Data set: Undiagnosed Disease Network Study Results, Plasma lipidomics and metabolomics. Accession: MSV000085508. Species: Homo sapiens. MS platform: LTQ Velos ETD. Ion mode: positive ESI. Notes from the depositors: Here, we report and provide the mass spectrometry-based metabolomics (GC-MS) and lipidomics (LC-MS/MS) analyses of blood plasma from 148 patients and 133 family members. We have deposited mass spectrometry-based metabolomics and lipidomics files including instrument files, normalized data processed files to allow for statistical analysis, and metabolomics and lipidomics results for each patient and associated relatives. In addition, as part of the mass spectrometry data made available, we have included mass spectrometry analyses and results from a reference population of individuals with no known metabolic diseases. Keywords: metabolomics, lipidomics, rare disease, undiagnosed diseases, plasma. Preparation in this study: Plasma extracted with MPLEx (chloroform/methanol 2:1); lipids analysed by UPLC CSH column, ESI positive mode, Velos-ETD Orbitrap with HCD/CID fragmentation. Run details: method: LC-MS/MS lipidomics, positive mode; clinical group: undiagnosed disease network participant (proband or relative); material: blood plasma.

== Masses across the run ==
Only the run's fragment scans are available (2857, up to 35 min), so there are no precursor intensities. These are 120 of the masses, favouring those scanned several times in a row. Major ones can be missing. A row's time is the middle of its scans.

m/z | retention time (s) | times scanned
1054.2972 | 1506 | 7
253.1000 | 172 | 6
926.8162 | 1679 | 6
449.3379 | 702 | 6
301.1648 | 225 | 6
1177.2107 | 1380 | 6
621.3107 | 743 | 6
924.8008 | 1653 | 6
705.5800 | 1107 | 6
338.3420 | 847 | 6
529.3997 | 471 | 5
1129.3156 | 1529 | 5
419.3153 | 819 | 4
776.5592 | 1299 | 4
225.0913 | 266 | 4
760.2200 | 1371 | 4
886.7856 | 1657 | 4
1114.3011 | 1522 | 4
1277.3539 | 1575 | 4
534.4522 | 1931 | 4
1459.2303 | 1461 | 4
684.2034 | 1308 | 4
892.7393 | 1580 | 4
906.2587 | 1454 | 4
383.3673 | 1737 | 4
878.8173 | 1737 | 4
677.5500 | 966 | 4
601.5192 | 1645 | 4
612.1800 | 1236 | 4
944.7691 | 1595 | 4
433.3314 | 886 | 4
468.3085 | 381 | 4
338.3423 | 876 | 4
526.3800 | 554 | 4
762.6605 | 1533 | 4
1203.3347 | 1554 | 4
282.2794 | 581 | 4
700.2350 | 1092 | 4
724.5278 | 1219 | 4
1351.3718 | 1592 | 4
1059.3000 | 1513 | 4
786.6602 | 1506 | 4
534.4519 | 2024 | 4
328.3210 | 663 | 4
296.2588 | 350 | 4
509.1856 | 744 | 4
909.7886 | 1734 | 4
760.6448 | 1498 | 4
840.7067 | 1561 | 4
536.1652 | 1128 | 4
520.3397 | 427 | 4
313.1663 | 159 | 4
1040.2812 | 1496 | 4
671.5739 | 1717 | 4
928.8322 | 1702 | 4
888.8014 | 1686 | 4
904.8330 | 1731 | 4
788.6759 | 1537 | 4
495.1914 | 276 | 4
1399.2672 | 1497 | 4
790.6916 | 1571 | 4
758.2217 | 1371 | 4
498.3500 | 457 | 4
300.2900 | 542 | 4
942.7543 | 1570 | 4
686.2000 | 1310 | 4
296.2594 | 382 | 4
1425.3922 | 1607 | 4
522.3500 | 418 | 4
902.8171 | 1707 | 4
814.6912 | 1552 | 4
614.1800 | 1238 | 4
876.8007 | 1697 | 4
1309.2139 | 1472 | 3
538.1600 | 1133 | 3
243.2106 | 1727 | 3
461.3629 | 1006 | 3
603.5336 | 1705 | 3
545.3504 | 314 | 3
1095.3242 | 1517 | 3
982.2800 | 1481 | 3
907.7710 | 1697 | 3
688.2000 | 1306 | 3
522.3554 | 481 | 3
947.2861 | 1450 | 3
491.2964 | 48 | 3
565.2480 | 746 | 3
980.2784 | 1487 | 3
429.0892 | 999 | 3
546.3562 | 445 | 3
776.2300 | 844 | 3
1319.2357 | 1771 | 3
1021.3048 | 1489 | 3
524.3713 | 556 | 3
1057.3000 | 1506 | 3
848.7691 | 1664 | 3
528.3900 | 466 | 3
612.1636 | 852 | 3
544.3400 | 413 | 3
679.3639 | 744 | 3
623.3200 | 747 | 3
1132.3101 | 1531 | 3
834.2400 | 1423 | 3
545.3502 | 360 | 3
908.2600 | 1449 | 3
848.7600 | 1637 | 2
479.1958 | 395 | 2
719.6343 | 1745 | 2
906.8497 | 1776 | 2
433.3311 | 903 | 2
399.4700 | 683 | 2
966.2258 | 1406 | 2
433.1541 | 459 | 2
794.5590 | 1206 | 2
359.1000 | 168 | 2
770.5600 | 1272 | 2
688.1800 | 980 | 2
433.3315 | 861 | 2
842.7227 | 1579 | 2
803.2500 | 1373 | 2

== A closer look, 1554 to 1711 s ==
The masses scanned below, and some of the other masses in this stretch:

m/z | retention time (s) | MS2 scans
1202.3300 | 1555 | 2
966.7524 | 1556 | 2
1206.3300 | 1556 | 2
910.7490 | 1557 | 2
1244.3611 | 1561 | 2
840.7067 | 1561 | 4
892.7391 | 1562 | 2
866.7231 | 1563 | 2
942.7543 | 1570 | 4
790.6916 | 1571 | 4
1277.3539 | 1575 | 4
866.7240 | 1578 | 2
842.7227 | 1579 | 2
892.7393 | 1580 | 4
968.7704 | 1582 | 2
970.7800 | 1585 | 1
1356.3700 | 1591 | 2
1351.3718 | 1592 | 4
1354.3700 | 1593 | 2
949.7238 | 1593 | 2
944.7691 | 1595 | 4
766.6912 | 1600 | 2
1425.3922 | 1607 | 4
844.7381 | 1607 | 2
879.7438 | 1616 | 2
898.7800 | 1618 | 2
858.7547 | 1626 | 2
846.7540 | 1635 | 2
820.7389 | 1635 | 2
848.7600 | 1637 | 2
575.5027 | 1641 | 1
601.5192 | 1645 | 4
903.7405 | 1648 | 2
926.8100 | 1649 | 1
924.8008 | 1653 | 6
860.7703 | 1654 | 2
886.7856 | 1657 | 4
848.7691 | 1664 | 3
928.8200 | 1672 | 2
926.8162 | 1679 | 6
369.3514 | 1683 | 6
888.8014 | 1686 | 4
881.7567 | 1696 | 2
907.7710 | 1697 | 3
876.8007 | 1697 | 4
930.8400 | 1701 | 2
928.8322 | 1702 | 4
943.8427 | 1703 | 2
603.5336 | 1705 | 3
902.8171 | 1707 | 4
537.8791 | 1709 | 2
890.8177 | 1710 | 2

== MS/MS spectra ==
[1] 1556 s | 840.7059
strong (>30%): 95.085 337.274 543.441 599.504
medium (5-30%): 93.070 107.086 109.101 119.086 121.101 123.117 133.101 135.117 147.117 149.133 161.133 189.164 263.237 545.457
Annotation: triacylglycerol; TG 50:6; C53H90O6; [M+NH4]+.
Assigned peaks:
- m/z 93.070 C7H9+
- m/z 95.085 C7H11+
- m/z 107.086 C8H11+
- m/z 109.101 C8H13+
- m/z 119.086 C9H11+
- m/z 121.101 C9H13+
- m/z 123.117 C9H15+
- m/z 133.101 C10H13+
- m/z 135.117 C10H15+
- m/z 147.117 C11H15+
- m/z 149.133 C11H17+
- m/z 161.133 C12H17+
- m/z 189.164 C14H21+
- m/z 263.237 C18H31O+
- m/z 337.274 C21H37O3+
- m/z 543.441 C35H59O4+
- m/z 545.457 C35H61O4+
- m/z 599.504 C39H67O4+

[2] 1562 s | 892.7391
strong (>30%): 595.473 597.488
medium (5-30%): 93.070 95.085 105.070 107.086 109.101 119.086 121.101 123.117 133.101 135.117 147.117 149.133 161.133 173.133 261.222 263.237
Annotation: Level 3: TG 54:8 | C57H94O6 | [M+NH4]+.
Assigned peaks:
- m/z 93.070 C7H9+
- m/z 95.085 C7H11+
- m/z 105.070 C8H9+
- m/z 107.086 C8H11+
- m/z 109.101 C8H13+
- m/z 119.086 C9H11+
- m/z 121.101 C9H13+
- m/z 123.117 C9H15+
- m/z 133.101 C10H13+
- m/z 135.117 C10H15+
- m/z 147.117 C11H15+
- m/z 149.133 C11H17+
- m/z 161.133 C12H17+
- m/z 173.133 C13H17+
- m/z 261.222 C18H29O+
- m/z 263.237 C18H31O+
- m/z 595.473 C39H63O4+
- m/z 597.488 C39H65O4+

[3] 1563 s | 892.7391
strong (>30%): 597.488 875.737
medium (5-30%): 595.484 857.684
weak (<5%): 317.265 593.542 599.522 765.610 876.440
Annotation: Ion formula C57H98NO6+; adduct and structure open.
Assigned peaks:
- m/z 595.484 C35H65NO6+•
- m/z 597.488 C39H65O4+
- m/z 875.737 C57H97NO5+•

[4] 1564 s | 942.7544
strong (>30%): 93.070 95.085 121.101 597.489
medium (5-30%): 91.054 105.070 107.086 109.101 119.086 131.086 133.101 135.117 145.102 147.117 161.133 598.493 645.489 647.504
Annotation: triacylglycerol; TG 58:11; C61H96O6; [M+NH4]+.
Assigned peaks:
- m/z 91.054 C7H7+
- m/z 93.070 C7H9+
- m/z 95.085 C7H11+
- m/z 105.070 C8H9+
- m/z 107.086 C8H11+
- m/z 109.101 C8H13+
- m/z 119.086 C9H11+
- m/z 121.101 C9H13+
- m/z 131.086 C10H11+
- m/z 133.101 C10H13+
- m/z 135.117 C10H15+
- m/z 145.102 C11H13+
- m/z 147.117 C11H15+
- m/z 161.133 C12H17+
- m/z 597.489 C39H65O4+
- m/z 645.489 C43H65O4+
- m/z 647.504 C43H67O4+

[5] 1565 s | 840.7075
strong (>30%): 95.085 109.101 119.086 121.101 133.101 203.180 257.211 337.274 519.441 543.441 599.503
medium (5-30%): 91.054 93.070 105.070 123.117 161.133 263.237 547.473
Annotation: [M+NH4]+ of TG 50:6, C53H90O6 (rule-based lipid annotation). Sum composition; the individual chains are not resolved.
Assigned peaks:
- m/z 91.054 C7H7+
- m/z 93.070 C7H9+
- m/z 95.085 C7H11+
- m/z 105.070 C8H9+
- m/z 109.101 C8H13+
- m/z 119.086 C9H11+
- m/z 121.101 C9H13+
- m/z 123.117 C9H15+
- m/z 133.101 C10H13+
- m/z 161.133 C12H17+
- m/z 203.180 C15H23+
- m/z 257.211 C15H29O3+
- m/z 263.237 C18H31O+
- m/z 337.274 C21H37O3+
- m/z 519.441 C33H59O4+
- m/z 543.441 C35H59O4+
- m/z 547.473 C35H63O4+
- m/z 599.503 C39H67O4+

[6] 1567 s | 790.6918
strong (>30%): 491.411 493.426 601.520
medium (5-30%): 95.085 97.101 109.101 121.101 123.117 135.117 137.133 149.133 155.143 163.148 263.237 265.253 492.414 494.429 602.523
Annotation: Level 3: TG 46:3 | C49H88O6 | [M+NH4]+.
Assigned peaks:
- m/z 95.085 C7H11+
- m/z 97.101 C7H13+
- m/z 109.101 C8H13+
- m/z 121.101 C9H13+
- m/z 123.117 C9H15+
- m/z 135.117 C10H15+
- m/z 137.133 C10H17+
- m/z 149.133 C11H17+
- m/z 155.143 C10H19O+
- m/z 163.148 C12H19+
- m/z 263.237 C18H31O+
- m/z 265.253 C18H33O+
- m/z 491.411 C31H55O4+
- m/z 493.426 C31H57O4+
- m/z 601.520 C39H69O4+

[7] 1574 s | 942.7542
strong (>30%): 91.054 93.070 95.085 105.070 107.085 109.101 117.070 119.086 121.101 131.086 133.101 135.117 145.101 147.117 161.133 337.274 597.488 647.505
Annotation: Level 3: TG 58:11 | C61H96O6 | [M+NH4]+. Sum composition; the individual chains are not resolved.
Assigned peaks:
- m/z 91.054 C7H7+
- m/z 93.070 C7H9+
- m/z 95.085 C7H11+
- m/z 105.070 C8H9+
- m/z 107.085 C8H11+
- m/z 109.101 C8H13+
- m/z 117.070 C9H9+
- m/z 119.086 C9H11+
- m/z 121.101 C9H13+
- m/z 131.086 C10H11+
- m/z 133.101 C10H13+
- m/z 135.117 C10H15+
- m/z 145.101 C11H13+
- m/z 147.117 C11H15+
- m/z 161.133 C12H17+
- m/z 337.274 C21H37O3+
- m/z 597.488 C39H65O4+
- m/z 647.505 C43H67O4+

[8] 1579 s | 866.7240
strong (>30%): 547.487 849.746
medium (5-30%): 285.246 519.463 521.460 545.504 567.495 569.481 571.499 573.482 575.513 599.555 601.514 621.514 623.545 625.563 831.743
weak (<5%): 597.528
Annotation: Best ion formula, uncertain: C55H96NO6+. Class: Glycerolipids.
Assigned peaks:
- m/z 519.463 C30H63O6+
- m/z 521.460 C36H59NO+•
- m/z 547.487 C39H63O+
- m/z 569.481 C37H63NO3+•
- m/z 599.555 C44H71+
- m/z 621.514 C41H67NO3+•

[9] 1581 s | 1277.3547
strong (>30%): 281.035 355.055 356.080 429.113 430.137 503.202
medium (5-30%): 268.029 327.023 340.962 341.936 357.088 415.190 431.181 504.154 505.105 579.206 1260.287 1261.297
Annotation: Likely siloxane background ion. A better scan would help confirm this.

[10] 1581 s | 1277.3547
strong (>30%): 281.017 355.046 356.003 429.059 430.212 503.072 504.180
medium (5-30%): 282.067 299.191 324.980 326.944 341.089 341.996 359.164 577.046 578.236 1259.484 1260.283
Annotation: Likely siloxane background ion. A better scan would help confirm this.

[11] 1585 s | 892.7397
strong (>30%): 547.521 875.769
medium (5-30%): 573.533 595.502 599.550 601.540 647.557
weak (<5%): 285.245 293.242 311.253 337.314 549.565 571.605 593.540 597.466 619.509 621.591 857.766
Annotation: Best ion formula, uncertain: C57H98NO6+. A better scan would help confirm this.

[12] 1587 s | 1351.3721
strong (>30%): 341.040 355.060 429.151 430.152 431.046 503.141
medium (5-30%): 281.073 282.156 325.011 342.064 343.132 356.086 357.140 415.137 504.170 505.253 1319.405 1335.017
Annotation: Likely siloxane background ion. A better scan would help confirm this.

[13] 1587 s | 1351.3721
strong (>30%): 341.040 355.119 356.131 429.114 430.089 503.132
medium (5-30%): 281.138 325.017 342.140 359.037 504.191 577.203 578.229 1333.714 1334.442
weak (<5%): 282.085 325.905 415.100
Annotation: Likely siloxane background ion. A better scan would help confirm this.

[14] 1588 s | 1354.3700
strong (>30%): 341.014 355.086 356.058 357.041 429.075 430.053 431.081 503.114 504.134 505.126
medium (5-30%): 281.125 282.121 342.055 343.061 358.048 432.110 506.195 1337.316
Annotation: Likely siloxane background ion. A better scan would help confirm this.

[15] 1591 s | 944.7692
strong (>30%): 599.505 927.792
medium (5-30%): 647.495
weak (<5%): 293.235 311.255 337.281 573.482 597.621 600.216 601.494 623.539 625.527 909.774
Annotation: Best ion formula, uncertain: C61H102NO6+.
Assigned peaks:
- m/z 599.505 C39H67O4+

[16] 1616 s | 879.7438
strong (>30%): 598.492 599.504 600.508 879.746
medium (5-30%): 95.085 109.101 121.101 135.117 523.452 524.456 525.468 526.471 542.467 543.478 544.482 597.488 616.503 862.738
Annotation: Ion formula C57H99O6+; adduct and structure open. Class: Glycerolipids.
Assigned peaks:
- m/z 95.085 C7H11+
- m/z 109.101 C8H13+
- m/z 121.101 C9H13+
- m/z 135.117 C10H15+
- m/z 523.452 C36H59O2+
- m/z 525.468 C36H61O2+
- m/z 543.478 C36H63O3+
- m/z 597.488 C39H65O4+
- m/z 599.504 C39H67O4+
- m/z 862.738 C57H98O5+•
- m/z 879.746 C57H99O6+ precursor

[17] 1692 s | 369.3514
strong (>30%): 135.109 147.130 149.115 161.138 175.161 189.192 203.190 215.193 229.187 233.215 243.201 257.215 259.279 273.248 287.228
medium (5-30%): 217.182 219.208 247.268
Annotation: Best ion formula, uncertain: C27H45+. A better scan would help confirm this. Some main peaks are unassigned, so the spectrum may be mixed.

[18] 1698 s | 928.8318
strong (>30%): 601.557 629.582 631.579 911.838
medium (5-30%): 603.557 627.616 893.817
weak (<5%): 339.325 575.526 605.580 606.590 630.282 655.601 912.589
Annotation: Best ion formula, uncertain: C59H110NO6+.

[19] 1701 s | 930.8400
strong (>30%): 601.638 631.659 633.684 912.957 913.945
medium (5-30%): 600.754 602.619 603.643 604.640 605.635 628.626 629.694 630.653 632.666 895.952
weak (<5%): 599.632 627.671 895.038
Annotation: Best ion formula, uncertain: C59H110NO6+. What was isolated is the M+2 isotope of that ion.

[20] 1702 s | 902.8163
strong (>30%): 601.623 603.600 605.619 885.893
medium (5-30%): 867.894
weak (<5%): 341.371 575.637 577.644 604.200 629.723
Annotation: Ion formula C57H108NO6+; adduct and structure open.

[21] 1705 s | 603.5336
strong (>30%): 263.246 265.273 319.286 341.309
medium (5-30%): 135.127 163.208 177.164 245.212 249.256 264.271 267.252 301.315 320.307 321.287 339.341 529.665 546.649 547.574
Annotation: Best ion formula, uncertain: C39H71O4+. A better scan would help confirm this.

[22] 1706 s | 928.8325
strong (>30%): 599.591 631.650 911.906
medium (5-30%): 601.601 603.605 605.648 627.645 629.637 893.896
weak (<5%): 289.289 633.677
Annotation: Best ion formula, uncertain: C59H110NO6+. A better scan would help confirm this.

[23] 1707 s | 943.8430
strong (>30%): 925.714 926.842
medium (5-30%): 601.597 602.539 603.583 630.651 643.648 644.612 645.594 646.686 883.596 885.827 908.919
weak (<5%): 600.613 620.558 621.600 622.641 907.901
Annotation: Best ion formula, uncertain: C59H111N2O6+. This ion alone may not settle the call.
Assigned peaks:
- m/z 602.539 C38H70N2O3+•
- m/z 603.583 C39H75N2O2+
- m/z 643.648 C43H83N2O+
- m/z 644.612 C43H80O3+•
- m/z 645.594 C41H77N2O3+
- m/z 646.686 C44H88NO+
- m/z 885.827 C58H109O5+ loss of CH2N2O
- m/z 926.842 C59H110N2O5+•

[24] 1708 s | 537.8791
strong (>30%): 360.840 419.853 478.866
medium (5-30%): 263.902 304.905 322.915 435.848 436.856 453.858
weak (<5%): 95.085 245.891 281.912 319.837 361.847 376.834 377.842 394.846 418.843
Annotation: Likely inorganic or metal-containing ion.

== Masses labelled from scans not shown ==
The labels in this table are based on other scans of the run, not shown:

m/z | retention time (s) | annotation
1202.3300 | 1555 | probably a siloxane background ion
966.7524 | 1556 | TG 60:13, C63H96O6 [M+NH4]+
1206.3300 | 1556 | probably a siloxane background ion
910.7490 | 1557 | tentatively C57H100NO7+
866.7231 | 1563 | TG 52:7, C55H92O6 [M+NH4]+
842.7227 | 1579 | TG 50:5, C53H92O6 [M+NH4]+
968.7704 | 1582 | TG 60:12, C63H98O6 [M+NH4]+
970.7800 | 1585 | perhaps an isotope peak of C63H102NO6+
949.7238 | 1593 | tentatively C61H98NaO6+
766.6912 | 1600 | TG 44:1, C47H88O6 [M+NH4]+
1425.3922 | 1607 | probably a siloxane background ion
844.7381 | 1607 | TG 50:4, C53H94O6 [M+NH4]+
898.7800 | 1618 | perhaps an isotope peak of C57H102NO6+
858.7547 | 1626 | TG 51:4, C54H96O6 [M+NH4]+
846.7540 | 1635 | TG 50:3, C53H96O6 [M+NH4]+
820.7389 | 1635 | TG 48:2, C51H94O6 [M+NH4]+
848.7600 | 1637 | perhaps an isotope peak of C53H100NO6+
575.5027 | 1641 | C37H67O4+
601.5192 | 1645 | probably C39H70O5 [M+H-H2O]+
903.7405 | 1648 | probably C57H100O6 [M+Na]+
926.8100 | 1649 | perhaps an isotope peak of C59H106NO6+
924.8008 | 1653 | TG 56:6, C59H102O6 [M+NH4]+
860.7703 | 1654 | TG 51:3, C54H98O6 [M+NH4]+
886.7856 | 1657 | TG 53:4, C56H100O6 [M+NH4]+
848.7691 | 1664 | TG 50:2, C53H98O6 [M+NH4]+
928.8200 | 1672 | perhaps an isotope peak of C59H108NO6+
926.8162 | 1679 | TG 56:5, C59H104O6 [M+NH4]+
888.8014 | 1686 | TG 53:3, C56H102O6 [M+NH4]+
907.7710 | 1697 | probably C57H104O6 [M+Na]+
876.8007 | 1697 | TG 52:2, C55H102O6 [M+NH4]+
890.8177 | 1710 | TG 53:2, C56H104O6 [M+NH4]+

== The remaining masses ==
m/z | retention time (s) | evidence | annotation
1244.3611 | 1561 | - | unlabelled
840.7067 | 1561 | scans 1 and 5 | TG 50:6, C53H90O6 [M+NH4]+
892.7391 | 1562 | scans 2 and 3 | TG 54:8, C57H94O6 [M+NH4]+
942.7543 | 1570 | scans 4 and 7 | TG 58:11, C61H96O6 [M+NH4]+
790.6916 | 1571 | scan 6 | TG 46:3, C49H88O6 [M+NH4]+
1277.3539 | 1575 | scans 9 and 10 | probably a siloxane background ion
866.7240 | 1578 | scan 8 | tentatively C55H96NO6+
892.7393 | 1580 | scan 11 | tentatively C57H98NO6+
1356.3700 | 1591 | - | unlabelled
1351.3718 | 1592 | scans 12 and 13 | probably a siloxane background ion
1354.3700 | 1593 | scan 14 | probably a siloxane background ion
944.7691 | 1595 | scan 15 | tentatively C61H102NO6+
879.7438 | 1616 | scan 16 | C57H99O6+
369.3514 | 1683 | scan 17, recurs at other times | tentatively C27H45+ (the spectrum may be mixed) (perhaps background, or a peak's tail)
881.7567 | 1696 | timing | probably [M+Na]+ of the molecule that gives 876.8007 (TG 52:2)
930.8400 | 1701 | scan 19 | perhaps an isotope peak of C59H110NO6+
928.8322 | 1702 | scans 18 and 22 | tentatively C59H110NO6+
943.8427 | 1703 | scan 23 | tentatively C59H111N2O6+
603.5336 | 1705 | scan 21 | tentatively C39H71O4+
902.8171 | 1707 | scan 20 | probably C57H108NO6+
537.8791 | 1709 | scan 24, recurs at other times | probably an inorganic or metal-containing ion (perhaps background, or a peak's tail)

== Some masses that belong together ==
- At 1697 s, 2 masses probably come from one molecule, TG 52:2 (C55H102O6): 876.8007 [M+NH4]+ and 881.7567 [M+Na]+.